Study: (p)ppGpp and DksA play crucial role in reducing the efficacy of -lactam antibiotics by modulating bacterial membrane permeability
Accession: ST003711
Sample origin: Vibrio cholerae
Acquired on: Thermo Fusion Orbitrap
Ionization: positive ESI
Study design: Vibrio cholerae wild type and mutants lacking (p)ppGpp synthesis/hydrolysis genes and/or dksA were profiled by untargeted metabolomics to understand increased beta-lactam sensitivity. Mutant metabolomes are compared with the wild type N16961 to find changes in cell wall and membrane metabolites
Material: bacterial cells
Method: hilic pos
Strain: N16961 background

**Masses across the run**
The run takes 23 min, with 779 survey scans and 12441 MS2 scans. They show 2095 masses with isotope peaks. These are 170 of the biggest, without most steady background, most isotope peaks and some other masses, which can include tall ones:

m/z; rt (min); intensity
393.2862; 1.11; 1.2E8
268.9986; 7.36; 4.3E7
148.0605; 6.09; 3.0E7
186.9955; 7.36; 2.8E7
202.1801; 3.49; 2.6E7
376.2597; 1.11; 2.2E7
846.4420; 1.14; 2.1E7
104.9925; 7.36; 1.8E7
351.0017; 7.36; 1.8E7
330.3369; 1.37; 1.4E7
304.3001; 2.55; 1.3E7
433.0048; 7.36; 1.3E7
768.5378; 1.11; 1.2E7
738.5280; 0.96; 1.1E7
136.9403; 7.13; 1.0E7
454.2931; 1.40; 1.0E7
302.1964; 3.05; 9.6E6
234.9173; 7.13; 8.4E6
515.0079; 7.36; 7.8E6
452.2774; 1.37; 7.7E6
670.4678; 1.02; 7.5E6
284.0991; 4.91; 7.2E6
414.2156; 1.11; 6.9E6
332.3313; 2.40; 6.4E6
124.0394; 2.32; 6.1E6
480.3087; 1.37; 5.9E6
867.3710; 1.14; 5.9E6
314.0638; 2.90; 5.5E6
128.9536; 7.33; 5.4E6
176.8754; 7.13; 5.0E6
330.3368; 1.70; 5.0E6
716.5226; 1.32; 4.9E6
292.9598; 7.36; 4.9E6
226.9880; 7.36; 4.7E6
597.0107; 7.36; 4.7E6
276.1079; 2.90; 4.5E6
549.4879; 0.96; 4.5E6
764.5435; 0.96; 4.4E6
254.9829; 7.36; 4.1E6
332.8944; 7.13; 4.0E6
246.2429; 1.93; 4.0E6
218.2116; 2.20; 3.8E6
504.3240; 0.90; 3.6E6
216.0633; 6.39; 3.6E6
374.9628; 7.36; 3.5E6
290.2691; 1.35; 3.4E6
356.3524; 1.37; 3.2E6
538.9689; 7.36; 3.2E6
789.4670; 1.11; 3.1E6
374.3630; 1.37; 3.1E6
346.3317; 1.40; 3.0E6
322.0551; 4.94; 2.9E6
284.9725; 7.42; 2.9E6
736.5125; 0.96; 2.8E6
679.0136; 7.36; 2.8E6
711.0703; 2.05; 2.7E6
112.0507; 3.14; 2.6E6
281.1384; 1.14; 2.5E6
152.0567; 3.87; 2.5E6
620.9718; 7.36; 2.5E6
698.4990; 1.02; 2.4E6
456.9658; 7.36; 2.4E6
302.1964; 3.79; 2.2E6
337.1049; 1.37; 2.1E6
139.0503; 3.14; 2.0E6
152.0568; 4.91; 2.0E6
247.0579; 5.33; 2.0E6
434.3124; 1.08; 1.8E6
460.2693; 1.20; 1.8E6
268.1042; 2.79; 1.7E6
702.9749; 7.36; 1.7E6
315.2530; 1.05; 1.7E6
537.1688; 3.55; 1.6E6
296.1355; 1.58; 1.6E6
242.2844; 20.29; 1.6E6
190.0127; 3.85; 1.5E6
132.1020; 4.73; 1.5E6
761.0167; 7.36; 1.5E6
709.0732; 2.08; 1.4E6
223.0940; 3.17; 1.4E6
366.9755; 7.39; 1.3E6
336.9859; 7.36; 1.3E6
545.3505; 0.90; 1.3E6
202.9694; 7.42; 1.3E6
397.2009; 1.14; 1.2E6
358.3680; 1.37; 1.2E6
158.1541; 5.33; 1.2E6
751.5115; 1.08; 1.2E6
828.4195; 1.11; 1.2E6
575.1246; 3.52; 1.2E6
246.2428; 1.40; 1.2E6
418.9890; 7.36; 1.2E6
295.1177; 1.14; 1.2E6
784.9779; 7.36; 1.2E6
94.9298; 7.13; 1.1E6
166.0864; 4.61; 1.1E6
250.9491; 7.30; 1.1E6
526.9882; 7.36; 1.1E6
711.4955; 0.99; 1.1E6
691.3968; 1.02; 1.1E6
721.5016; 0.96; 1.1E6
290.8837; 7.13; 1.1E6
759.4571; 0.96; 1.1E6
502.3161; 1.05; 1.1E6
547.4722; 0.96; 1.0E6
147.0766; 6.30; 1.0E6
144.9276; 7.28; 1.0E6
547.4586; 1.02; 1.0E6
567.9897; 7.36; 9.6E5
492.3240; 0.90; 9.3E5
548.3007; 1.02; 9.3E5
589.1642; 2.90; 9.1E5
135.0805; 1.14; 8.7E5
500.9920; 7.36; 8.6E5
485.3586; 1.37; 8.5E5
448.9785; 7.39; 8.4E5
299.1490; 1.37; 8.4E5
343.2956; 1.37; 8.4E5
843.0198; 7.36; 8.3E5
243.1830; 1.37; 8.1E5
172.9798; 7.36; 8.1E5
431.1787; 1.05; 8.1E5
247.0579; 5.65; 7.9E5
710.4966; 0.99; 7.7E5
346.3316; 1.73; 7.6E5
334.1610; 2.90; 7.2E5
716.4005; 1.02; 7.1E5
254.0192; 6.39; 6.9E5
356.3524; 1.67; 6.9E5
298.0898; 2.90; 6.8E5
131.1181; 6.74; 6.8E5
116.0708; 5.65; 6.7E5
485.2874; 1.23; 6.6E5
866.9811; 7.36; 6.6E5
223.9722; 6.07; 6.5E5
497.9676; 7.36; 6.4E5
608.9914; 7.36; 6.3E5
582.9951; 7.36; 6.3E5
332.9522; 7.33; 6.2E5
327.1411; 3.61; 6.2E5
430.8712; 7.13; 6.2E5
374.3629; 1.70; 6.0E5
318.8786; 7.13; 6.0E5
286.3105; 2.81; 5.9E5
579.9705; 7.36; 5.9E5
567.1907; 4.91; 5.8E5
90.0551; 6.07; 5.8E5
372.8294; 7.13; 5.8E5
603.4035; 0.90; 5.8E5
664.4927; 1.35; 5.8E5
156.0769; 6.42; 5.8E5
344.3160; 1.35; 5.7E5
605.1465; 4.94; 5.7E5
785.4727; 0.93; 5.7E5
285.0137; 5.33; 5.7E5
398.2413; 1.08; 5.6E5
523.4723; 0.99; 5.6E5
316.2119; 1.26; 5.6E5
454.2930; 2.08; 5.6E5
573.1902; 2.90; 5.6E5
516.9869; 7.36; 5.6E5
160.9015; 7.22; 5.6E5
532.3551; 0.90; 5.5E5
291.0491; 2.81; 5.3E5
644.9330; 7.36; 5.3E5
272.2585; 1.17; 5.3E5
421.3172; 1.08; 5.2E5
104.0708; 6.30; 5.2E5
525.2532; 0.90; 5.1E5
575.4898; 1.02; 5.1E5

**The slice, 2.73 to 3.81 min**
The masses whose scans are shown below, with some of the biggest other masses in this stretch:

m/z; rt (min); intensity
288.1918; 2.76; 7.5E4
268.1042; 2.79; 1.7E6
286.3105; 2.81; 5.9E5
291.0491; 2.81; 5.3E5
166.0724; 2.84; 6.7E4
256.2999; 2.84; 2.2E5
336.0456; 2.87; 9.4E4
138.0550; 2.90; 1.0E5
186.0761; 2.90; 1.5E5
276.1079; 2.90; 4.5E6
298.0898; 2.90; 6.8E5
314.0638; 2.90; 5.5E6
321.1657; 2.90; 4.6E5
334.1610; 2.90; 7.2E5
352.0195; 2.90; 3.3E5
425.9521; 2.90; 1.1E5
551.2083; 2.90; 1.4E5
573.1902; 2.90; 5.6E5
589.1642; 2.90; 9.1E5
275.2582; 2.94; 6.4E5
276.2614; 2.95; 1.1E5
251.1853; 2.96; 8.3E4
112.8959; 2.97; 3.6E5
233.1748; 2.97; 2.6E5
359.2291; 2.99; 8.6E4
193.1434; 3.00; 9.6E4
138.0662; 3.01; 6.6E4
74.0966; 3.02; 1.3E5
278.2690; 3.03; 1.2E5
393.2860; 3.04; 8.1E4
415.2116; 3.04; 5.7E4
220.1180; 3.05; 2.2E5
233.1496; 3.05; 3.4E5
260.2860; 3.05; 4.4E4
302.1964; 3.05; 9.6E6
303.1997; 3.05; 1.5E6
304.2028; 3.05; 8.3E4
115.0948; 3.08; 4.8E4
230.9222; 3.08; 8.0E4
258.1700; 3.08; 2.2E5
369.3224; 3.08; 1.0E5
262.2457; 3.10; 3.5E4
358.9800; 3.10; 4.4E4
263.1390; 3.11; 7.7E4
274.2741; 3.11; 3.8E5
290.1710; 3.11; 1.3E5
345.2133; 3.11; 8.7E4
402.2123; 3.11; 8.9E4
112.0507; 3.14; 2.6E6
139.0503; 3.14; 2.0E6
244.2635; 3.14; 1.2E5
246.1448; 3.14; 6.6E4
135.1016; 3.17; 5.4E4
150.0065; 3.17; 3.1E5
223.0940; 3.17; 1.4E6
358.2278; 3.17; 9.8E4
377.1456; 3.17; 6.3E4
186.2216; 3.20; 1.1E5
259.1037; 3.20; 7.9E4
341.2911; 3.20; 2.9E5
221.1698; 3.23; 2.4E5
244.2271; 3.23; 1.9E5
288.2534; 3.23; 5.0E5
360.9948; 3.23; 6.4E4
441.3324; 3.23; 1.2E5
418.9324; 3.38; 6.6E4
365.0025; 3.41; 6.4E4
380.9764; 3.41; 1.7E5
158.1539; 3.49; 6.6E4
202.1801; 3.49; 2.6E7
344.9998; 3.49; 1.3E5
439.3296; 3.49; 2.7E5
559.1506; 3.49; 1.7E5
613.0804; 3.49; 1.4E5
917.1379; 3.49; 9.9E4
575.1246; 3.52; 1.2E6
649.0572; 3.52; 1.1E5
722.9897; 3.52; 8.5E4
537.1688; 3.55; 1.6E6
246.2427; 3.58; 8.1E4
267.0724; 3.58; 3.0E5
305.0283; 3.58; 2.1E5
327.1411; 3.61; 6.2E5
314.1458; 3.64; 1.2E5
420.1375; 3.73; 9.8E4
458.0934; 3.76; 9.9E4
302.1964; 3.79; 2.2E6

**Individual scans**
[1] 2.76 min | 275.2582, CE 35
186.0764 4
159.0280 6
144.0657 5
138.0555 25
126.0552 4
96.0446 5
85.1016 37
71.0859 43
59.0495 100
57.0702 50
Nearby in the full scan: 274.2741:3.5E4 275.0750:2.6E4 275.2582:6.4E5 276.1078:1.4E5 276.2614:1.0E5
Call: Ion C16H35O3+, likely [M+H]+ of C16H34O3; structure open.
Candidates for C16H34O3 [M+H]+, with the chance of each:
- 1-(1-decoxypropan-2-yloxy)propan-2-ol, CCCCCCCCCCOCC(C)OCC(C)O (0.11)
- CC(C)CCCC(C)CCOCC(C)OCC(C)O (in silico) (0.08)
- other (0.81)

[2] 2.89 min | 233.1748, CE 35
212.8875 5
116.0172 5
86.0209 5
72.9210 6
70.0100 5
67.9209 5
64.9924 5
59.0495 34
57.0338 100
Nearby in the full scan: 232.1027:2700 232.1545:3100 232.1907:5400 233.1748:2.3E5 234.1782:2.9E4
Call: The ion is C12H25O4+.

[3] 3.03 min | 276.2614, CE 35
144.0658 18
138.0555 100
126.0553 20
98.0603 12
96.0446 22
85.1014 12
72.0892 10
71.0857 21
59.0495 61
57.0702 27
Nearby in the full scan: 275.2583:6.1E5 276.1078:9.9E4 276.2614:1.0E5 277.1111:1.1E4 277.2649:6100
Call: The ion is C16H35O3+. The selected precursor is its M+1 isotope peak. The spectrum may be mixed.

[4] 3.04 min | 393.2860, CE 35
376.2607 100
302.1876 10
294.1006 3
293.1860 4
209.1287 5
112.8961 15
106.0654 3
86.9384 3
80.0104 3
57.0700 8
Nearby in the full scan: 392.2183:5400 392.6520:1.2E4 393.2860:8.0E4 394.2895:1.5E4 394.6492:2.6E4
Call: Losses from the precursor: NH3 to 376.2607. Tentatively CC(C)(C)C(=O)Nc1cc(NC(=O)C(C)(C)C)cc(NC(=O)C(C)(C)C)c1 or a related isomer (C21H33N3O3, [M+NH4]+).
Candidates for C21H33N3O3 [M+NH4]+, with the chance of each:
- CC(C)(C)C(=O)Nc1cc(NC(=O)C(C)(C)C)cc(NC(=O)C(C)(C)C)c1 (0.36)
- other (0.64)

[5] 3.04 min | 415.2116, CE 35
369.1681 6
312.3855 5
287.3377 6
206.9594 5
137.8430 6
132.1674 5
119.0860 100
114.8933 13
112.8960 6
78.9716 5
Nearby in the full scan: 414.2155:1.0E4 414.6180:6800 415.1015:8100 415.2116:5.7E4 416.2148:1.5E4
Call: Best ion formula, uncertain: C24H31O6+.
Candidates, with the chance of each:
- Schizandrin, COc1cc2c(c(OC)c1OC)-c1c(cc(OC)c(OC)c1OC)CC(C)(O)C(C)C2 as [M+H-H2O]+ (0.42)
- Dimethyldibenzylidene sorbitol, Cc1ccc(C2OC3COC(c4ccc(C)c(C)c4)OC3C(C(O)CO)O2)cc1C as [M+H]+ (0.04)
- other (0.54)

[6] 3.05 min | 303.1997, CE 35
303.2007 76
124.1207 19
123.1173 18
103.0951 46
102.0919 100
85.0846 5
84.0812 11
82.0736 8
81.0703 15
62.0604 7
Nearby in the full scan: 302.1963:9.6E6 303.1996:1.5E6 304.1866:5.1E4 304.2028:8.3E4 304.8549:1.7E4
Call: [M+H]+ of C15H27NO5; best candidate, uncertain: CC1(C)CC(OC(=O)CCC(=O)O)CC(C)(C)N1CCO. The selected precursor is its M+1 isotope peak.

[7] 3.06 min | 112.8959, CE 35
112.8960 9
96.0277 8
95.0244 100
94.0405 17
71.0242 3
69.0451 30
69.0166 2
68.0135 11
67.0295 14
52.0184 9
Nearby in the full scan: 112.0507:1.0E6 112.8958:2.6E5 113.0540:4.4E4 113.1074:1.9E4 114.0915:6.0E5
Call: Formula: undetermined. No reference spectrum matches.

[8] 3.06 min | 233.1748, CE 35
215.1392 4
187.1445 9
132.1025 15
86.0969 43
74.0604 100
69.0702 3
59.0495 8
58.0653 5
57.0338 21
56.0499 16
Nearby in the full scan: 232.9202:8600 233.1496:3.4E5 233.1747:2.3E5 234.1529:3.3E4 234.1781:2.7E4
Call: Formula: undetermined. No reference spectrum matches. The spectrum may be mixed.

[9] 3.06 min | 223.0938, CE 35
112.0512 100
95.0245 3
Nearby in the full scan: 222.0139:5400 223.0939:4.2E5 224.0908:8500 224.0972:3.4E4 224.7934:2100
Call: The ion is C8H11N6O2+.

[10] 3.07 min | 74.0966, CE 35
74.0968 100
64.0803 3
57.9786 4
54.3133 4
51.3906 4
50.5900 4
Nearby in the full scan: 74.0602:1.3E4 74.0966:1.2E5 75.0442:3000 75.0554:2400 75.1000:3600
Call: The ion is C4H12N+. A better scan would help confirm this.

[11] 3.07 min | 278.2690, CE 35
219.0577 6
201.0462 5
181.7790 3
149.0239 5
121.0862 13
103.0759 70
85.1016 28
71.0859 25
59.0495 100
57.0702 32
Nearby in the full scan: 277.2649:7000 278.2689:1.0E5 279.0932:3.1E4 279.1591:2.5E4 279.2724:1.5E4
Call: Tentatively 1-[2-(2-methoxyethoxy)ethoxy]decane, CCCCCCCCCCOCCOCCOC or a related isomer (C15H32O3, [M+NH4]+).

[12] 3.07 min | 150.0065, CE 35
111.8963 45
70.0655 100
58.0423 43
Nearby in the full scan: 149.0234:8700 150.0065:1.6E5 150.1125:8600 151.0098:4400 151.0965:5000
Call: The ion is C4H5KN3O+. This ion alone may not settle the call. Some main peaks are unassigned, so the spectrum may be mixed.

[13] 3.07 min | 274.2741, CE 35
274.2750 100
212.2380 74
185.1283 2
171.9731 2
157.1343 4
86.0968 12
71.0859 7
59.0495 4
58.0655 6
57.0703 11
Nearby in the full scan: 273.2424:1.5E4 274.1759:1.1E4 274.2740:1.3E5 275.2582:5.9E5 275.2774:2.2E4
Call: Ion C16H36NO2+, likely [M+H]+ of C16H35NO2; structure open.
Candidates for C16H35NO2 [M+H]+, with the chance of each:
- 2-[2-(dodecylamino)ethoxy]ethanol, CCCCCCCCCCCCNCCOCCO (0.08)
- Lauryldiethanolamine, CCCCCCCCCCCCN(CCO)CCO (0.05)
- other (0.87)

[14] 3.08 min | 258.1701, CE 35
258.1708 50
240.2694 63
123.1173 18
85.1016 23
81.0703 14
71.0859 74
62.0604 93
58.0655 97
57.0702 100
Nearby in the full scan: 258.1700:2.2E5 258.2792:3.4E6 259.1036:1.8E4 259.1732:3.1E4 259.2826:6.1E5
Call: Best ion formula, uncertain: C13H24NO4+. The spectrum may be mixed.

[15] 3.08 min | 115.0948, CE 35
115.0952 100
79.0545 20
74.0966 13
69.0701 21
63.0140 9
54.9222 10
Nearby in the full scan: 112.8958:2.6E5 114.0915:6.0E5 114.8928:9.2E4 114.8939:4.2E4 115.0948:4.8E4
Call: [M+H]+ of C6H11NO; best candidate, uncertain: Caprolactam, OC1=NCCCCC1. The selected precursor is its M+1 isotope peak. The spectrum may be mixed.

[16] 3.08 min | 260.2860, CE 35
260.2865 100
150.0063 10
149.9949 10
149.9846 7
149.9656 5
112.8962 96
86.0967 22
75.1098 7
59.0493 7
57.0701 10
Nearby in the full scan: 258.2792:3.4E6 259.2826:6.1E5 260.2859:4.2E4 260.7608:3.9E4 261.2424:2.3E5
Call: Formula: undetermined. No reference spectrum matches. The spectrum may be mixed.

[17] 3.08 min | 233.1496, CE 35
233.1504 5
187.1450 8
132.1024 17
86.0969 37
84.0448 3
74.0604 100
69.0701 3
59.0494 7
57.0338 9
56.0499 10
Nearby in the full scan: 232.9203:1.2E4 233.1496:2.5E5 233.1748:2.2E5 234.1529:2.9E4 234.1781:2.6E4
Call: Ion C10H21N2O4+, likely [M+H]+ of C10H20N2O4; structure open.

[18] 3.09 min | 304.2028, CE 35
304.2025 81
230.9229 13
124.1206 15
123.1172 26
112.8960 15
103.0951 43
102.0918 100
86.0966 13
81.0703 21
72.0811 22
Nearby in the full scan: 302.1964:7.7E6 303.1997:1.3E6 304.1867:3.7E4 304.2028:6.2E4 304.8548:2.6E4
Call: Best ion formula, uncertain: C15H28NO5+. The selected precursor is its M+2 isotope peak. The spectrum may be mixed.

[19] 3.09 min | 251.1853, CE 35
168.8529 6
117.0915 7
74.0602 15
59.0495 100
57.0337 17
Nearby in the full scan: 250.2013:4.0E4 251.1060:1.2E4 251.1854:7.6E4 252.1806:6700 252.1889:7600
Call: Likely Tetrapropylene glycol, CC(O)COC(C)COC(C)COC(C)CO (C12H26O5, [M+H]+). Class: Organooxygen compounds.
Candidates for C12H26O5 [M+H]+, with the chance of each:
- Tetrapropylene glycol, CC(O)COC(C)COC(C)COC(C)CO (0.71)
- CC(O)COC(C)COCC(C)OCC(C)O (0.04)
- other (0.25)

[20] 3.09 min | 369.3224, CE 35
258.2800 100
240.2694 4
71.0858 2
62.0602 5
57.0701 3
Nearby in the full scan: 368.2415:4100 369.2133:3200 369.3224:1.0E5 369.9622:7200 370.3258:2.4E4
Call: Candidate ion formulas, none certain: C20H41N4O2+ 0.84. Top candidate: [M+H]+ of C20H40N4O2. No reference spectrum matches.

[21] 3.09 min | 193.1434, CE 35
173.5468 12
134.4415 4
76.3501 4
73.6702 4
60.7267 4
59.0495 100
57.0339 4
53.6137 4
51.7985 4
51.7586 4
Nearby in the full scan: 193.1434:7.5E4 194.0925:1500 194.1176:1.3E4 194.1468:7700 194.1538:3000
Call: Ion C9H21O4+, likely [M+H]+ of C9H20O4; structure open. Class: Organooxygen compounds.
Candidates for C9H20O4 [M+H]+, with the chance of each:
- 2-[2-(2-hydroxypropoxy)propoxy]propan-1-ol, CC(O)COC(C)COC(C)CO (0.19)
- 1-[2-(2-hydroxypropoxy)propoxy]propan-2-ol, CC(O)COCC(C)OCC(C)O (0.10)
- 3-[3-(3-hydroxypropoxy)propoxy]propan-1-ol, OCCCOCCCOCCCO (0.07)
- other (0.64)

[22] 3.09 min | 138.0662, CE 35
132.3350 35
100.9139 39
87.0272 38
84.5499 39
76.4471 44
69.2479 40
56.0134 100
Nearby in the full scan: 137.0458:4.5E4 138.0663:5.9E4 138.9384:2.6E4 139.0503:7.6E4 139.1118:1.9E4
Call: The ion is C6H8N3O+. Some main peaks are unassigned, so the spectrum may be mixed.

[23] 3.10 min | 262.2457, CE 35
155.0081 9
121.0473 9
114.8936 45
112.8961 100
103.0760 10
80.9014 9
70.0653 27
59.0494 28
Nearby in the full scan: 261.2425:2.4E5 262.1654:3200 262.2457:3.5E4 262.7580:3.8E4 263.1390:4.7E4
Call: Formula: undetermined. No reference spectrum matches. The spectrum may be mixed.

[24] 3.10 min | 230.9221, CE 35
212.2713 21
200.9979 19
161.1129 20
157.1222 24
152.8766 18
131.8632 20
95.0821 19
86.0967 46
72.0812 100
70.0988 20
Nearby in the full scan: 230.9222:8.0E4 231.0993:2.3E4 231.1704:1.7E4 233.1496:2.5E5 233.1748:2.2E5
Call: Losses from the precursor: C6H6 to 152.8766. Formula: undetermined. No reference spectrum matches.

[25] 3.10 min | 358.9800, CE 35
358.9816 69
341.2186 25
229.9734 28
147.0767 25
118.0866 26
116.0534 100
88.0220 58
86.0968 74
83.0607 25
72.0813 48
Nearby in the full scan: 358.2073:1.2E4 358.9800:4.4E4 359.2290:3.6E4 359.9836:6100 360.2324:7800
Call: Formula: undetermined. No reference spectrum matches.

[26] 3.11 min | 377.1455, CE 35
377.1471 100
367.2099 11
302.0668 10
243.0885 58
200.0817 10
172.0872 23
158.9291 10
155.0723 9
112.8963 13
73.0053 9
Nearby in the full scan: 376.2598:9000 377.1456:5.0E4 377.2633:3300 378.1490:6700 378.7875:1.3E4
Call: [M+H]+ of C17H20N4O6; best candidate, uncertain: Riboflavin, Cc1cc2nc3c(=O)[nH]c(=O)nc-3n(CC(O)C(O)C(O)CO)c2cc1C.
Candidates for C17H20N4O6 [M+H]+, with the chance of each:
- Riboflavin, Cc1cc2nc3c(=O)[nH]c(=O)nc-3n(CC(O)C(O)C(O)CO)c2cc1C (0.60)
- Cc1cc2nc3[nH]c(=O)n(CC(O)C(O)C(O)CO)c(=O)c3nc2cc1C (0.08)
- Cc1cc2nc(-c3nnco3)c(=O)n(CC(O)C(O)C(O)CO)c2cc1C (0.07)
- Cc1cccc2c1nc1c(=O)n(C)c(=O)nc-1n2CC(O)C(O)C(O)CO (0.05)
- other (0.20)

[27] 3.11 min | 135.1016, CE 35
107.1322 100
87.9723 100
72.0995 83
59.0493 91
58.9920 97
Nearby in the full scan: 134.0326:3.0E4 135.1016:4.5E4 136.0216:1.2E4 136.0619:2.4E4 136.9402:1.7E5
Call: Ion C6H15O3+, likely [M+H]+ of C6H14O3; structure open. Some main peaks are unassigned, so the spectrum may be mixed.

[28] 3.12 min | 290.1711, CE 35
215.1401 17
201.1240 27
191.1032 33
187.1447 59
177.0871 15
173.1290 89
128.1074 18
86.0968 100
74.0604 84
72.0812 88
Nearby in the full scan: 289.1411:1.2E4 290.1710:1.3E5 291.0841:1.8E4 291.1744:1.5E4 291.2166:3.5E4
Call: Ion C12H24N3O5+, likely [M+H]+ of C12H23N3O5; structure open.

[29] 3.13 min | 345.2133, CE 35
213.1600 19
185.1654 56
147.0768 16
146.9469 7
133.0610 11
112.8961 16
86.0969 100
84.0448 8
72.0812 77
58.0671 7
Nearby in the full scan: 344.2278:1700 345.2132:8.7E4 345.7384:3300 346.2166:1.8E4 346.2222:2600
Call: Ion C15H29N4O5+, likely [M+H]+ of C15H28N4O5; structure open. Class: Polypeptides.
Candidates for C15H28N4O5 [M+H]+, with the chance of each:
- Val-Leu-Asn, CC(C)CC(NC(=O)C(N)C(C)C)C(=O)NC(CC(N)=O)C(=O)O (0.21)
- Val-Ile-Asn, CCC(C)C(NC(=O)C(N)C(C)C)C(=O)NC(CC(N)=O)C(=O)O (0.08)
- other (0.71)

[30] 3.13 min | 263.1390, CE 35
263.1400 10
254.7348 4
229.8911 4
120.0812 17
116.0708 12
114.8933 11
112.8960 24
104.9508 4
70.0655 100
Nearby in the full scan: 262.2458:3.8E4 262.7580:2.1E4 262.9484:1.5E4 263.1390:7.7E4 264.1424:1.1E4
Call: Ion C14H19N2O3+, likely [M+H]+ of C14H18N2O3; structure open.
Candidates for C14H18N2O3 [M+H]+, with the chance of each:
- Prolylyphenylalanine, O=C(O)C(Cc1ccccc1)NC(=O)C1CCCN1 (0.21)
- other (0.79)

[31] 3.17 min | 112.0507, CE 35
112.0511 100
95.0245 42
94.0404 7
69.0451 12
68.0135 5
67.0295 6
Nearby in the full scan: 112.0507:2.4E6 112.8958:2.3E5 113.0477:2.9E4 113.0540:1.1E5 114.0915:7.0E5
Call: Elutes with scan 9, whose fragments include this mass, so it may be a piece formed before the scan. Going by this scan only: Neutral formula C4H5N3O ([M+H]+); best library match Cytosine, SMILES N=c1ccnc(O)[nH]1.

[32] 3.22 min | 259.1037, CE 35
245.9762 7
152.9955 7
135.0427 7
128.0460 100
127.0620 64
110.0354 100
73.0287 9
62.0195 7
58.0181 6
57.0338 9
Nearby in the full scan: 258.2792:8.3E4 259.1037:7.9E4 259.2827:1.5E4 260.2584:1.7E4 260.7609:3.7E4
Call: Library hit: Acadesine; C9H14N4O5; [M+H]+; C1(O)C(O)C(CO)OC1n1cnc(C(N)=O)c1N. Stereochemistry is not determined.

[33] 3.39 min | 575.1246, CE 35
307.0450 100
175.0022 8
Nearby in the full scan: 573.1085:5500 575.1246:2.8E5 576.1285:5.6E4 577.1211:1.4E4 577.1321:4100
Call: The ion is C20H24KN8O10+. This ion alone may not settle the call.

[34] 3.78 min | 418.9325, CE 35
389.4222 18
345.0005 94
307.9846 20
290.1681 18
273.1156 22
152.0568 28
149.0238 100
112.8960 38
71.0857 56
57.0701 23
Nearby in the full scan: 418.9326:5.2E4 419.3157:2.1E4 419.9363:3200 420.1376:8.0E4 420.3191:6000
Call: Formula: undetermined. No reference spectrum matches.

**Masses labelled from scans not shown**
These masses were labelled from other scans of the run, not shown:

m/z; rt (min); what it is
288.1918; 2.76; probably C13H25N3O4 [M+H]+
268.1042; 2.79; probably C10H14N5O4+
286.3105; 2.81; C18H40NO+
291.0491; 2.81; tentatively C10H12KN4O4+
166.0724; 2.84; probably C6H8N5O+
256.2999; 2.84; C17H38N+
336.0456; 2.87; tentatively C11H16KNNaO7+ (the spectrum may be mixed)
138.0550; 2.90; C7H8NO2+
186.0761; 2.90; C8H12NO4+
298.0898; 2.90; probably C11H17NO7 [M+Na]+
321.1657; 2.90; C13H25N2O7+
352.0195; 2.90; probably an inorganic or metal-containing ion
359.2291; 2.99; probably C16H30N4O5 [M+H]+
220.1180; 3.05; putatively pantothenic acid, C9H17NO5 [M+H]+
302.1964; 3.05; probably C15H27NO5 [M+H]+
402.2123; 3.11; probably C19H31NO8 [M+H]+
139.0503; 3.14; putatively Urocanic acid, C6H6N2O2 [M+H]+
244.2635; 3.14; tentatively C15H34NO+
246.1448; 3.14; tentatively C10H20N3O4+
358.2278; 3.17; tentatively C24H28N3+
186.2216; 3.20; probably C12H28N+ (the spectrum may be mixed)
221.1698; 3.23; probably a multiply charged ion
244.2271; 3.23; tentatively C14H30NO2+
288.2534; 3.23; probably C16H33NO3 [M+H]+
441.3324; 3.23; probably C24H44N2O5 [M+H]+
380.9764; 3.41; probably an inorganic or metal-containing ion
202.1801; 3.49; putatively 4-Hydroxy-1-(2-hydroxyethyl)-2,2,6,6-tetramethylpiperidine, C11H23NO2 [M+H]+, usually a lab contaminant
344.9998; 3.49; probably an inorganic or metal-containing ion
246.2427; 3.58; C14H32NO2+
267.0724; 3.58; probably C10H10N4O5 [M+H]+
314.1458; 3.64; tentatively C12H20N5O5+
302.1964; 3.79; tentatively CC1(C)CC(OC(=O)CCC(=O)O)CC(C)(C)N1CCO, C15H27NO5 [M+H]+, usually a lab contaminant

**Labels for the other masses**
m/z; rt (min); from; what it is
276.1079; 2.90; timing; probably [M+H]+ of the molecule that gives 298.0898 (C11H17NO7)
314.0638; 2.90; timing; probably [M+K]+ of the molecule that gives 298.0898 (C11H17NO7)
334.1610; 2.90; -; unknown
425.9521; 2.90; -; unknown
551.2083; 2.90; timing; probably [2M+H]+ of the molecule that gives 298.0898 (C11H17NO7)
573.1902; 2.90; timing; probably [2M+Na]+ of the molecule that gives 298.0898 (C11H17NO7)
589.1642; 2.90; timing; probably [2M+K]+ of the molecule that gives 298.0898 (C11H17NO7)
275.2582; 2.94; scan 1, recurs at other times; probably C16H34O3 [M+H]+ (perhaps background, or a peak's tail)
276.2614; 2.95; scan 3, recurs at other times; perhaps an isotope peak of C16H35O3+ (perhaps background, or a peak's tail)
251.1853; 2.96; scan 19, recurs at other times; likely Tetrapropylene glycol, C12H26O5 [M+H]+, usually a lab contaminant (perhaps background, or a peak's tail)
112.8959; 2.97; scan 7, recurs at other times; unknown (perhaps background, or a peak's tail)
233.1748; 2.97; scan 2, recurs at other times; C12H25O4+ (perhaps background, or a peak's tail)
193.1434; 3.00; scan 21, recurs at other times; probably C9H20O4 [M+H]+ (perhaps background, or a peak's tail)
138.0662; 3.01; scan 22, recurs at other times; probably C6H8N3O+ (the spectrum may be mixed) (perhaps background, or a peak's tail)
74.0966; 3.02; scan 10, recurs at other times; probably C4H12N+ (perhaps background, or a peak's tail)
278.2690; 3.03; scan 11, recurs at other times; tentatively 1-[2-(2-methoxyethoxy)ethoxy]decane or an isomer, C15H32O3 [M+NH4]+, usually a lab contaminant (perhaps background, or a peak's tail)
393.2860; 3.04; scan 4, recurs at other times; tentatively CC(C)(C)C(=O)Nc1cc(NC(=O)C(C)(C)C)cc(NC(=O)C(C)(C)C)c1 or an isomer, C21H33N3O3 [M+NH4]+, usually a lab contaminant (perhaps background, or a peak's tail)
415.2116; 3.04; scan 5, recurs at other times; tentatively C24H31O6+ (perhaps background, or a peak's tail)
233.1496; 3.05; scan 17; probably C10H20N2O4 [M+H]+
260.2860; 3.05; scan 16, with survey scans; probably an isotope peak of 258.2793
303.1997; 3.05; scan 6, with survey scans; probably an isotope peak of 302.1964
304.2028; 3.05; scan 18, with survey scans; probably an isotope peak of 302.1964
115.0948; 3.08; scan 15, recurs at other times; perhaps an isotope peak of C6H12NO+ (perhaps background, or a peak's tail)
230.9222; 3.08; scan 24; unknown
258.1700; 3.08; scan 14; tentatively C13H24NO4+ (the spectrum may be mixed)
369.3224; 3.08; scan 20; unknown
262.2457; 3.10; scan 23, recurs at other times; unknown (perhaps background, or a peak's tail)
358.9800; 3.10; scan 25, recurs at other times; unknown (perhaps background, or a peak's tail)
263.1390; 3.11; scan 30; probably C14H18N2O3 [M+H]+
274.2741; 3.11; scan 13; probably C16H35NO2 [M+H]+
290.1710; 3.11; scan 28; probably C12H23N3O5 [M+H]+
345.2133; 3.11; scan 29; probably C15H28N4O5 [M+H]+
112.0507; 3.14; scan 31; putatively Cytosine, C4H5N3O [M+H]+
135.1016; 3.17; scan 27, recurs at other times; probably C6H14O3 [M+H]+ (the spectrum may be mixed) (perhaps background, or a peak's tail)
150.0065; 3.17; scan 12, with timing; probably [M+K]+ of the molecule that gives 112.0507 (putatively Cytosine)
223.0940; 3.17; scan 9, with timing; probably [2M+H]+ of the molecule that gives 112.0507 (putatively Cytosine)
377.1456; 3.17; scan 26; tentatively Riboflavin, C17H20N4O6 [M+H]+
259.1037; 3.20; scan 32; putatively Acadesine, C9H14N4O5 [M+H]+
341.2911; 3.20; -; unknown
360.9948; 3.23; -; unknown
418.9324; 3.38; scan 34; unknown
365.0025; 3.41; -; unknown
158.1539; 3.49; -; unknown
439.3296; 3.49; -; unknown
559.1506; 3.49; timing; probably [M+Na]+ of the molecule that gives 575.1246 (C20H24N8O10)
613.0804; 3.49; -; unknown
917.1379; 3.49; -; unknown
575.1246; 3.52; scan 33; probably C20H24KN8O10+, which with 537.1688 and 559.1506 fits [M+K]+ of C20H24N8O10
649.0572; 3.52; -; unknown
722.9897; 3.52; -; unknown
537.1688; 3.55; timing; probably [M+H]+ of the molecule that gives 575.1246 (C20H24N8O10)
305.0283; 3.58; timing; probably [M+K]+ of the molecule that gives 267.0724 (C10H10N4O5)
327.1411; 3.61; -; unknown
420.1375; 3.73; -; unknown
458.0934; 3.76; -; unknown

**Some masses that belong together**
- At 2.90 min, 6 masses probably come from one molecule, C11H17NO7: 298.0898 [M+Na]+, 276.1079 [M+H]+, 314.0638 [M+K]+, 551.2083 [2M+H]+, 573.1902 [2M+Na]+ and 589.1642 [2M+K]+.
- At 3.14 min, 3 masses probably come from one molecule, putatively Cytosine (C4H5N3O): 112.0507 [M+H]+, 150.0065 [M+K]+ and 223.0940 [2M+H]+.
- At 3.52 min, 3 masses probably come from one molecule, C20H24N8O10: 575.1246 [M+K]+, 537.1688 [M+H]+ and 559.1506 [M+Na]+.
- At 3.58 min, 2 masses probably come from one molecule, C10H10N4O5: 267.0724 [M+H]+ and 305.0283 [M+K]+.